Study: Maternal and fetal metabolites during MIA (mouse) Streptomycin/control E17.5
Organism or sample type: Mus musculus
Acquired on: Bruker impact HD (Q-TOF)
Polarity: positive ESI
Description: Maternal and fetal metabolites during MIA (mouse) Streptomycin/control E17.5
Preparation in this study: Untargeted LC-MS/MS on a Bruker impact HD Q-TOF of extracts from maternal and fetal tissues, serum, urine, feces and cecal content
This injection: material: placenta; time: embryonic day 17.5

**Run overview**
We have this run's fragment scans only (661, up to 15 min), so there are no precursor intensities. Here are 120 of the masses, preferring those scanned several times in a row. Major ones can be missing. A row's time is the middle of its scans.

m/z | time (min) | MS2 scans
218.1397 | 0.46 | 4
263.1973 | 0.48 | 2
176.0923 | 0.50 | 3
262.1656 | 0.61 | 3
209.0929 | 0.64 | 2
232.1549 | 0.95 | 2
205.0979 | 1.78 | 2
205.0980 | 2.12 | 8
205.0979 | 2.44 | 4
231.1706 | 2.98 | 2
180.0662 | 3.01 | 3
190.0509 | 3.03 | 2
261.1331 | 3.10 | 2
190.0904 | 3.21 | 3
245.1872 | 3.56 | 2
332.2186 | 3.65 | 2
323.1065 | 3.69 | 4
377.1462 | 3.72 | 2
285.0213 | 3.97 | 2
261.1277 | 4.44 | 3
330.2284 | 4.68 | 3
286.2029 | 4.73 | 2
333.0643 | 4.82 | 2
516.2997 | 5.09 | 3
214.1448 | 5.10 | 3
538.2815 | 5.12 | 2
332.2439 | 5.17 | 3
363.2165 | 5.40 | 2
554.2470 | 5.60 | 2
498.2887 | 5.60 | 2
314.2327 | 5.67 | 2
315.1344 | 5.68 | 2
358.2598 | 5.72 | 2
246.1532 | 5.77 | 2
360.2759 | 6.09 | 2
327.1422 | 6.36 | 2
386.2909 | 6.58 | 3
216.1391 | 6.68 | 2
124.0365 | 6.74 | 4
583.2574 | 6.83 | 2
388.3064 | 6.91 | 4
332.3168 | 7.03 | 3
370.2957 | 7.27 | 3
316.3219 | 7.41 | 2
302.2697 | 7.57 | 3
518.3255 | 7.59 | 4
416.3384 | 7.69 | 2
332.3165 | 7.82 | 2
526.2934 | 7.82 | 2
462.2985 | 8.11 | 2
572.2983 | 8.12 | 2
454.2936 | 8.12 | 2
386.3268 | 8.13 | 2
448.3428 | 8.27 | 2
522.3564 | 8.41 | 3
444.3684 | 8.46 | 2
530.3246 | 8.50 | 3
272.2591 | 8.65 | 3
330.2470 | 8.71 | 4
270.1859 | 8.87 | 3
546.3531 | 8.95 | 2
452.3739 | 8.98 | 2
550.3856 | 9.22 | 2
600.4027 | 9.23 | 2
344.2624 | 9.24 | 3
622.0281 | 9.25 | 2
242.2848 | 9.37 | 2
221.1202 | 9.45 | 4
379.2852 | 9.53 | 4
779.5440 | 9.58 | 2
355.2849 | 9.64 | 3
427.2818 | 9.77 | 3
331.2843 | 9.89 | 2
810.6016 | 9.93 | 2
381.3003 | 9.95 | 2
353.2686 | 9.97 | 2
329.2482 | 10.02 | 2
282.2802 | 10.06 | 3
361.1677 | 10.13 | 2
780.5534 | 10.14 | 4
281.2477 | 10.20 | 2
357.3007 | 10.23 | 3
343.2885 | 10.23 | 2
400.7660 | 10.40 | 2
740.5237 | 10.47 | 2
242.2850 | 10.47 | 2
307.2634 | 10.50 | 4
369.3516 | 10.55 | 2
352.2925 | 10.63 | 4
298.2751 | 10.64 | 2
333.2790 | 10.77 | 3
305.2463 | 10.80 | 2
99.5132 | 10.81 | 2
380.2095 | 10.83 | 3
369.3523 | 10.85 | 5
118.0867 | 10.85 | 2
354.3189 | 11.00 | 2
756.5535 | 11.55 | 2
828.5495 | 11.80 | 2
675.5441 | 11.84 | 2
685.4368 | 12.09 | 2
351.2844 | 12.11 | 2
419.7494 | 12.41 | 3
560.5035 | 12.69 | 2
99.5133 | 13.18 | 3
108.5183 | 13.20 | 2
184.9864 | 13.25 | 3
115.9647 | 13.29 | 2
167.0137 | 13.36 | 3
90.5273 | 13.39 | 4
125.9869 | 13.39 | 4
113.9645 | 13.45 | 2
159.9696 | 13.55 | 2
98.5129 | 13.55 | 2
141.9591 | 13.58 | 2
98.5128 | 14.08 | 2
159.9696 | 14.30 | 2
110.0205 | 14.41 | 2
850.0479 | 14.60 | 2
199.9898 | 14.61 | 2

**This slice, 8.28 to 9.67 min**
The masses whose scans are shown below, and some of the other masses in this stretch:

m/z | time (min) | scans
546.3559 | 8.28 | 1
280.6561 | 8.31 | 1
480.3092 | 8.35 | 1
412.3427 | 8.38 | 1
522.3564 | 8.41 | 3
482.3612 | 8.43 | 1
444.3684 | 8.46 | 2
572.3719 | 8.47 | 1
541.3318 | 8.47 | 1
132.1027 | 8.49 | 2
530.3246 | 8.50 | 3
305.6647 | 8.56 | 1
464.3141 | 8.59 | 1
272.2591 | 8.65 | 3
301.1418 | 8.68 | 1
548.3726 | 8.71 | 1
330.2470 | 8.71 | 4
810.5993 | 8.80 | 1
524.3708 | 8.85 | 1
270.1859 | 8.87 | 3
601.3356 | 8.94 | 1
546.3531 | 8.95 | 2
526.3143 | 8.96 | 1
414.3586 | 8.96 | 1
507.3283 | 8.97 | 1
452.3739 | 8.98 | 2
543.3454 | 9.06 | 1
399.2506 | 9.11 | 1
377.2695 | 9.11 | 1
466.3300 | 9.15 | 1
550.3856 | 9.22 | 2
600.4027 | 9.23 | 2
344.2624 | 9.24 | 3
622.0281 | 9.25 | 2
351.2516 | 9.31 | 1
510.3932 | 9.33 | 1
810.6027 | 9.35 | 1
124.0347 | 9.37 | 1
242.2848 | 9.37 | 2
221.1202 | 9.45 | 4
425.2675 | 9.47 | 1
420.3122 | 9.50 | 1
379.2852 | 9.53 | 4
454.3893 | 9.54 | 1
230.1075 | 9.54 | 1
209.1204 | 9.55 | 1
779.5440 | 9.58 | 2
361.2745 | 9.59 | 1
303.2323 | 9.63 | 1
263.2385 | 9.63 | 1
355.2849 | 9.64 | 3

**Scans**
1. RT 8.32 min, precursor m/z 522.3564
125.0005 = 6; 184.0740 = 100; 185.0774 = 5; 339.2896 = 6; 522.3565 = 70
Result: Ion formula C26H53NO7P+; adduct and structure open. (p = 1.00). Likely class: Glycerophospholipids.
Peak formulas, by exact mass: 125.0005 C2H6O4P+; 184.0740 C5H15NO4P+; 339.2896 C21H39O3+; 522.3565 C26H53NO7P+ precursor

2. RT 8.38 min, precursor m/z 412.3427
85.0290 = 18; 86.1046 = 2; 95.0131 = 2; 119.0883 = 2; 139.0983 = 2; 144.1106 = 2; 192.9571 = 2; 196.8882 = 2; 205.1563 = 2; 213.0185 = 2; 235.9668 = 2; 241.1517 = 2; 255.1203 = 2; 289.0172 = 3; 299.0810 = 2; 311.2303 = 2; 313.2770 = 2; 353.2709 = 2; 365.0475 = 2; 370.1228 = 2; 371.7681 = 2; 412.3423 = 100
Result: Ion formula probably C24H46NO4+.

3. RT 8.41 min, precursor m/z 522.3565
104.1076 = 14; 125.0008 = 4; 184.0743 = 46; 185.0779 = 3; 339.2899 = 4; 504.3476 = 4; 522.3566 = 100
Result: [M+H]+ of LPC 18:1, C26H52NO7P (rule-based lipid annotation).
Peak formulas, by exact mass: 104.1076 C5H14NO+; 125.0008 C2H6O4P+; 184.0743 C5H15NO4P+; 339.2899 C21H39O3+; 504.3476 C26H51NO6P+; 522.3566 C26H53NO7P+ precursor

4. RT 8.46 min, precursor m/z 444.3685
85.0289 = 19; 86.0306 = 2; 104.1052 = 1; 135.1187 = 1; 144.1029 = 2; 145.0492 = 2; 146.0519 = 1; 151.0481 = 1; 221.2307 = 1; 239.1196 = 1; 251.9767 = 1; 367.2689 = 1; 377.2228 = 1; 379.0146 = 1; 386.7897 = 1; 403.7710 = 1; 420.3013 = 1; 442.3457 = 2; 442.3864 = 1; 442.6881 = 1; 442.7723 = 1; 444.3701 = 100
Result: CAR 18:0;O, C25H49NO5, [M+H]+; acylcarnitine by its class-specific fragments.
Peak formulas, by exact mass: 85.0289 C4H5O2+; 144.1029 C7H14NO2+; 145.0492 C6H9O4+; 444.3701 C25H50NO5+ precursor

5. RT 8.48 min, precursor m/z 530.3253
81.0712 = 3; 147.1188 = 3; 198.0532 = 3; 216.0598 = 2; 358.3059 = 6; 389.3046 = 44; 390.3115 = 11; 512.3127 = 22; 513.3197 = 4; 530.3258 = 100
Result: Level 3: LPE 22:4 | C27H48NO7P | [M+H]+.
Peak formulas, by exact mass: 198.0532 C5H13NO5P+; 389.3046 C25H41O3+; 512.3127 C27H47NO6P+; 530.3258 C27H49NO7P+ precursor

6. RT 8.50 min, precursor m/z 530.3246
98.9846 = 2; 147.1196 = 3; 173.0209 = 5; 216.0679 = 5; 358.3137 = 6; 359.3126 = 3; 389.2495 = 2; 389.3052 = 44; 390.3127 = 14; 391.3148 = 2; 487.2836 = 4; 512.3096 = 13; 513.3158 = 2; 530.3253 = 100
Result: Tentatively the lipid LPE 22:4 (C27H48NO7P, [M+H]+). A better scan would help confirm this. (p = 0.69).
Peak formulas, by exact mass: 98.9846 H4O4P+; 173.0209 C3H10O6P+; 389.3052 C25H41O3+; 390.3127 C21H45NO3P+; 487.2836 C25H44O7P+; 530.3253 C27H49NO7P+ precursor

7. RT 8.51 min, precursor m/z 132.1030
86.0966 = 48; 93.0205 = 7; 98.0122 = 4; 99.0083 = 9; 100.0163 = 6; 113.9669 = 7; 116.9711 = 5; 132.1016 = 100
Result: [M+H]+ of C6H13NO2; a weak lead is Leucine, CC(C)CC(N)C(=O)O or something close to it. (p = 0.51). Likely class: Carboxylic acids and derivatives. A better scan would help confirm this.
Peak formulas, by exact mass: 86.0966 C5H12N+; 132.1016 C6H14NO2+ precursor

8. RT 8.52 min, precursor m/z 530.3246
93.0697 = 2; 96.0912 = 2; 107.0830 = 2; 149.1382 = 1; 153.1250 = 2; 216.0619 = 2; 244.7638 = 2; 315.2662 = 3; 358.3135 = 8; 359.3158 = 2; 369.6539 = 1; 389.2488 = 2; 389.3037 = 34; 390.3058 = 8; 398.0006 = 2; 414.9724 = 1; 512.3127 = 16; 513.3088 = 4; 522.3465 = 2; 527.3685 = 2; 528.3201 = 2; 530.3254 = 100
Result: Fragments are those of a lysophosphatidylethanolamine. Mass fits LPE 22:4, C27H48NO7P, as [M+H]+.
Peak formulas, by exact mass: 93.0697 C7H9+; 512.3127 C27H47NO6P+

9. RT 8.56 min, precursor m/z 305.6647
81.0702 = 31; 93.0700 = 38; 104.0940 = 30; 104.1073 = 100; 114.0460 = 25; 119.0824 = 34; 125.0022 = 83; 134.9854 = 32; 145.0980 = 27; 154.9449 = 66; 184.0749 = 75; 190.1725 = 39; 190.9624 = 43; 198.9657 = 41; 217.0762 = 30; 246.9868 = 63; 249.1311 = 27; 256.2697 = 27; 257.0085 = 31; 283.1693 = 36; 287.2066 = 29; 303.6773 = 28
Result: Low-mass fragments fit 104.1073 C5H14NO+, 93.0700 C7H9+, 81.0702 C6H9+. Possible markers: 104.1073 (choline). Formula: undetermined. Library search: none.

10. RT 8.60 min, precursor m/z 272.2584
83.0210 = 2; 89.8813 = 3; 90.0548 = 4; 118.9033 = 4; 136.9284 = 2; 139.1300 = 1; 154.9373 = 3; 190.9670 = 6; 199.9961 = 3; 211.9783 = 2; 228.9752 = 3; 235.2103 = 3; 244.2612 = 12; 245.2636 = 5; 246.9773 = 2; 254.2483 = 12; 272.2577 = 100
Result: Ion formula probably C16H34NO2+.

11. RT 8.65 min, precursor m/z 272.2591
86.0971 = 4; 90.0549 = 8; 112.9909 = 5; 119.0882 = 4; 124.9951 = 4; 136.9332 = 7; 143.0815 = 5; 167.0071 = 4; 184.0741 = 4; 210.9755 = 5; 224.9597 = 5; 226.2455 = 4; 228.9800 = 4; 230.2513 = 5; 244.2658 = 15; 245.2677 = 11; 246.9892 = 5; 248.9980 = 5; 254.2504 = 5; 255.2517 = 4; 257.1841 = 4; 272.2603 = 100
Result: Ion formula C16H34NO2+; adduct and structure open.

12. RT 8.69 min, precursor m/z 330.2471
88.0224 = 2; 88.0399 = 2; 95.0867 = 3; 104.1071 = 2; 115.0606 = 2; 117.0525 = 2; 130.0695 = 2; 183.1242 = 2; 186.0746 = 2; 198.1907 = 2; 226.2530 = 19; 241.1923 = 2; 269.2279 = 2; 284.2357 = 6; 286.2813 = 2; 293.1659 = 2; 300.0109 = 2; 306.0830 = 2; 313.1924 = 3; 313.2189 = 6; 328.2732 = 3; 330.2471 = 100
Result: Ion formula probably C18H36NO2S+. (p = 0.59).
Peak formulas, by exact mass: 88.0224 C3H6NS+; 88.0399 C3H6NO2+; 95.0867 C7H11+; 104.1071 C5H14NO+; 130.0695 C6H12NS+; 226.2530 C15H32N+; 313.2189 C18H33O2S+; 330.2471 C18H36NO2S+ precursor

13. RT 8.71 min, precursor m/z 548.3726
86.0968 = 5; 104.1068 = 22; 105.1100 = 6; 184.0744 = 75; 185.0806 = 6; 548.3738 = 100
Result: lysophosphatidylcholine; LPC 20:2; C28H54NO7P; [M+H]+.
Peak formulas, by exact mass: 86.0968 C5H12N+; 104.1068 C5H14NO+; 184.0744 C5H15NO4P+; 548.3738 C28H55NO7P+ precursor

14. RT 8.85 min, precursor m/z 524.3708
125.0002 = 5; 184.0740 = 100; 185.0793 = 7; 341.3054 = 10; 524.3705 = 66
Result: Ion formula C26H55NO7P+; adduct and structure open. (p = 1.00). Likely class: Glycerophospholipids.
Peak formulas, by exact mass: 125.0002 C2H6O4P+; 184.0740 C5H15NO4P+; 341.3054 C21H41O3+; 524.3705 C26H55NO7P+ precursor

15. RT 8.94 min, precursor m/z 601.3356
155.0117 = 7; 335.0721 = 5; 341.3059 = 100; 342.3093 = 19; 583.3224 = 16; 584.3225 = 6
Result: Probably LPI 18:0, C27H53O12P, as [M+H]+. A better scan would help confirm this. (p = 0.79).
Peak formulas, by exact mass: 155.0117 C3H8O5P+; 341.3059 C21H41O3+

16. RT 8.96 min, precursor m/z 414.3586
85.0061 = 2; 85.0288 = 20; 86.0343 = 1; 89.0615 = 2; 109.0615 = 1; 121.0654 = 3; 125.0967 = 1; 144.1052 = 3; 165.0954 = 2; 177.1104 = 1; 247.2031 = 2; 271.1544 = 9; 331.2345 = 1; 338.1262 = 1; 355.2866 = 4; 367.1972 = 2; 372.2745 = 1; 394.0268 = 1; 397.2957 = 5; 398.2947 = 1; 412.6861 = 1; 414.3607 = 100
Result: Ion formula C24H48NO4+; adduct and structure open. (p = 0.91). Likely class: Fatty Acyls.
Peak formulas, by exact mass: 85.0288 C4H5O2+; 121.0654 C8H9O+; 125.0967 C8H13O+; 355.2866 C21H39O4+; 414.3607 C24H48NO4+ precursor

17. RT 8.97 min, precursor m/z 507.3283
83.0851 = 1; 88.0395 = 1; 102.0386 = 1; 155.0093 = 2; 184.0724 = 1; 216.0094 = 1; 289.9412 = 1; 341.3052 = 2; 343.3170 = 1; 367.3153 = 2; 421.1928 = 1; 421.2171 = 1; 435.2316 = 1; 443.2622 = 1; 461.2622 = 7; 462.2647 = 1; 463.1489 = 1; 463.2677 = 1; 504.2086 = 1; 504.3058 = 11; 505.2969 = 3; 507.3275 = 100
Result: Low-mass fragments fit 88.0395 C3H6NO2+, 83.0851 C6H11+. Ranked ion formulas (unconfirmed): C24H47N2O9+, score 0.13. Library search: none.

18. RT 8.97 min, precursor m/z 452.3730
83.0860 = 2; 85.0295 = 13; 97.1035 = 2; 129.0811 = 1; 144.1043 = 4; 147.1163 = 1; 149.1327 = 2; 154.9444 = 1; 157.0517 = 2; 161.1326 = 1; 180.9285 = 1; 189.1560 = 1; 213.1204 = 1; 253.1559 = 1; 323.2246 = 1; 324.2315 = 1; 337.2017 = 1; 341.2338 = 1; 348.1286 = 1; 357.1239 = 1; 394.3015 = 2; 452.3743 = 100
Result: Ion formula C27H50NO4+; adduct and structure open. (p = 0.97).
Peak formulas, by exact mass: 83.0860 C6H11+; 85.0295 C4H5O2+; 147.1163 C11H15+; 149.1327 C11H17+; 161.1326 C12H17+; 452.3743 C27H50NO4+ precursor

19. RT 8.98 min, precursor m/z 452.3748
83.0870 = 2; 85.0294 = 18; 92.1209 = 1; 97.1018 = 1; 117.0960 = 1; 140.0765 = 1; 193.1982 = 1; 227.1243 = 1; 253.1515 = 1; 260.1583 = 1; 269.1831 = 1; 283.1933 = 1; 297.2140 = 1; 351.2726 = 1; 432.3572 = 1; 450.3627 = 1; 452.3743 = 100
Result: Ion formula C27H50NO4+; adduct and structure open. (p = 0.95). Likely class: Fatty Acyls.
Peak formulas, by exact mass: 85.0294 C4H5O2+; 97.1018 C7H13+; 452.3743 C27H50NO4+ precursor

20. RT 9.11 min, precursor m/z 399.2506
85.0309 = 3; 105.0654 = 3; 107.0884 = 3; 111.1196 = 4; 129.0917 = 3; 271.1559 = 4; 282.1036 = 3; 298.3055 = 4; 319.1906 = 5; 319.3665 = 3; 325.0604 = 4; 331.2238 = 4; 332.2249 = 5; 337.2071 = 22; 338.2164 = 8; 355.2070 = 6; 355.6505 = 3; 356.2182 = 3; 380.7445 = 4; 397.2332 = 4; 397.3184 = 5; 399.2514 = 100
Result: Low-mass fragments fit 129.0917 C7H13O2+, 105.0654 C3H9N2O2+. Formula: undetermined. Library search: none.

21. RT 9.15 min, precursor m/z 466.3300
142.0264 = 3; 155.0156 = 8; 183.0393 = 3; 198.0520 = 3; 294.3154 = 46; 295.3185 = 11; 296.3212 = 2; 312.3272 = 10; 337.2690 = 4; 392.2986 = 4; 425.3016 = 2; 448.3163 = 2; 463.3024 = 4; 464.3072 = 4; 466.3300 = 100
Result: Formula: undetermined. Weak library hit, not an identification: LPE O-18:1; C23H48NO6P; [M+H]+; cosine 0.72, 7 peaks.

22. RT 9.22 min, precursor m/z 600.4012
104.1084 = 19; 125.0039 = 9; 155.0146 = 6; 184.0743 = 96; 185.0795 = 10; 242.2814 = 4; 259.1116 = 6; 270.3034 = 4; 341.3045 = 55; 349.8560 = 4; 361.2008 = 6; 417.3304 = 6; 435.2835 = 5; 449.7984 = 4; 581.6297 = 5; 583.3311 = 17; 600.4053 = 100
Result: Level 3: LPC 24:4 | C32H58NO7P | [M+H]+.
Peak formulas, by exact mass: 184.0743 C5H15NO4P+; 259.1116 C19H15O+; 341.3045 C21H41O3+; 600.4053 C32H59NO7P+ precursor

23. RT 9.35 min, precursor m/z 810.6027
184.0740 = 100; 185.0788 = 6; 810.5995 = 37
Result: Likely formula C46H84NO8P ([M+H]+, ion C46H85NO8P+). (p = 0.97). Likely class: Glycerophospholipids.
Peak formulas, by exact mass: 184.0740 C5H15NO4P+; 810.5995 C46H85NO8P+ precursor

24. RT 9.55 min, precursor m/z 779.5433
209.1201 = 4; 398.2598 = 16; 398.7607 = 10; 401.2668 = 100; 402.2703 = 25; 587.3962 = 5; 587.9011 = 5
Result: Tentatively the lipid MG 20:4 (C23H38O4, [2M+Na]+). Another ion of the same compound would help confirm this. (p = 0.89).
Peak formulas, by exact mass: 401.2668 C23H38NaO4+

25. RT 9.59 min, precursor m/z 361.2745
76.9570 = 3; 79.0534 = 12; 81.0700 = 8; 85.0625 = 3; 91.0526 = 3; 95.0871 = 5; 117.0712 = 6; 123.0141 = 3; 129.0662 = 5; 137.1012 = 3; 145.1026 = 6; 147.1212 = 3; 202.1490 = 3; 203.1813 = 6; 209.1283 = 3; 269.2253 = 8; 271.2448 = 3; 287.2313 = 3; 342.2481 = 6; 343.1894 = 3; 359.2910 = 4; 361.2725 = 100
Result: Elutes with scan 24, and the two masses fit one molecule, C23H38O4, as [2M+Na]+ there and [M+H-H2O]+ here. The ion is then C23H37O3+.

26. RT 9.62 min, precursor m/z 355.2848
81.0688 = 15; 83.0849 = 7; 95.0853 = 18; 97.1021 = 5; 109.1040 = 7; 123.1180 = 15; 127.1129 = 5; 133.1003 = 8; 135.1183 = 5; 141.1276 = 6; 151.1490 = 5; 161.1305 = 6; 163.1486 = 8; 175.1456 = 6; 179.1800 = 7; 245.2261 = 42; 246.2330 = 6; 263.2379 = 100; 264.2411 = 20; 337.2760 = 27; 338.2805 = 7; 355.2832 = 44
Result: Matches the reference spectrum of MG 18:2: C21H38O4, ion [M+H]+.
Peak formulas, by exact mass: 83.0849 C6H11+; 95.0853 C7H11+; 97.1021 C7H13+; 123.1180 C9H15+; 141.1276 C9H17O+; 151.1490 C11H19+; 163.1486 C12H19+; 179.1800 C13H23+; 245.2261 C18H29+; 263.2379 C18H31O+; 337.2760 C21H37O3+; 355.2832 C21H39O4+ precursor

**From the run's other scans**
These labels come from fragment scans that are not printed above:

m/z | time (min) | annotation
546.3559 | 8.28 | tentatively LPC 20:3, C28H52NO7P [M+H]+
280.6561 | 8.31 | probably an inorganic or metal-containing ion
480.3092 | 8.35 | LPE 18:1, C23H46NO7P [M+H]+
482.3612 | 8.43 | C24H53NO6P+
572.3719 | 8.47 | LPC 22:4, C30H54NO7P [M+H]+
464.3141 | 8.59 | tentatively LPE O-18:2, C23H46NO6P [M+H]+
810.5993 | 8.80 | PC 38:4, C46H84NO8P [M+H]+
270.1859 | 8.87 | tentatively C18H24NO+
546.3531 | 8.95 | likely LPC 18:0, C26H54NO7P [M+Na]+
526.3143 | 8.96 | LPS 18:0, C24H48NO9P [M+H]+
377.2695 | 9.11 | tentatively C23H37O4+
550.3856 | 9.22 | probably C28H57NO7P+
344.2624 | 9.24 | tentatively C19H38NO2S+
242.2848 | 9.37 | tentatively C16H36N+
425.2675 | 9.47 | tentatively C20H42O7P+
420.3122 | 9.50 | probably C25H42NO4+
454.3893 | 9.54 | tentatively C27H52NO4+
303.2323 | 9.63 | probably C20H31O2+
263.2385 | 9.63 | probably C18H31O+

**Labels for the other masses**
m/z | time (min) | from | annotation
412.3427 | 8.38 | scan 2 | tentatively C24H46NO4+
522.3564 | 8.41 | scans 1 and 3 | LPC 18:1, C26H52NO7P [M+H]+
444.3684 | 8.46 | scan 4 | CAR 18:0;O, C25H49NO5 [M+H]+
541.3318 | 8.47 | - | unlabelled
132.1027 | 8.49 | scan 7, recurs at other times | tentatively Leucine or an isomer, C6H13NO2 [M+H]+ (perhaps background, or a peak's tail)
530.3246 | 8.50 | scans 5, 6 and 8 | LPE 22:4, C27H48NO7P [M+H]+
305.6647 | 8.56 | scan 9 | unlabelled
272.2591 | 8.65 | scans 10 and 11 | tentatively C16H34NO2+
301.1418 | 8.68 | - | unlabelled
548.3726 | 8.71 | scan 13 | LPC 20:2, C28H54NO7P [M+H]+
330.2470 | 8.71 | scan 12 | tentatively C18H36NO2S+
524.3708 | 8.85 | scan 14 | C26H55NO7P+
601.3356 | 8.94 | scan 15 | likely LPI 18:0, C27H53O12P [M+H]+
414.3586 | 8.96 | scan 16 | C24H48NO4+
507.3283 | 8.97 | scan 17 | unlabelled
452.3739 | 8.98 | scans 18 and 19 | C27H50NO4+
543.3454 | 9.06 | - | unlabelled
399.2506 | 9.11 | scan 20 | unlabelled
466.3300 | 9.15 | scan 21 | unlabelled
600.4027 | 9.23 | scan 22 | LPC 24:4, C32H58NO7P [M+H]+
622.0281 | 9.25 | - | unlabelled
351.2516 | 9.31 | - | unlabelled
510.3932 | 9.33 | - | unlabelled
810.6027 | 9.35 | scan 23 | probably C46H84NO8P [M+H]+
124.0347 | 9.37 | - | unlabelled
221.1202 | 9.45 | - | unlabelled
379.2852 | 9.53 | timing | probably [M+H]+ of the molecule that gives 779.5440 (tentatively MG 20:4)
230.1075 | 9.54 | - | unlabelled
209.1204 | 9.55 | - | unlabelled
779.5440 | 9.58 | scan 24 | tentatively MG 20:4, C23H38O4 [2M+Na]+
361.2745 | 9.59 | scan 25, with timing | probably [M+H-H2O]+ of the molecule that gives 779.5440 (tentatively MG 20:4)
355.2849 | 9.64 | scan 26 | putatively MG 18:2, C21H38O4 [M+H]+

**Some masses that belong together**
- At 9.58 min, 3 masses probably come from one molecule, tentatively MG 20:4 (C23H38O4): 779.5440 [2M+Na]+, 379.2852 [M+H]+ and 361.2745 [M+H-H2O]+.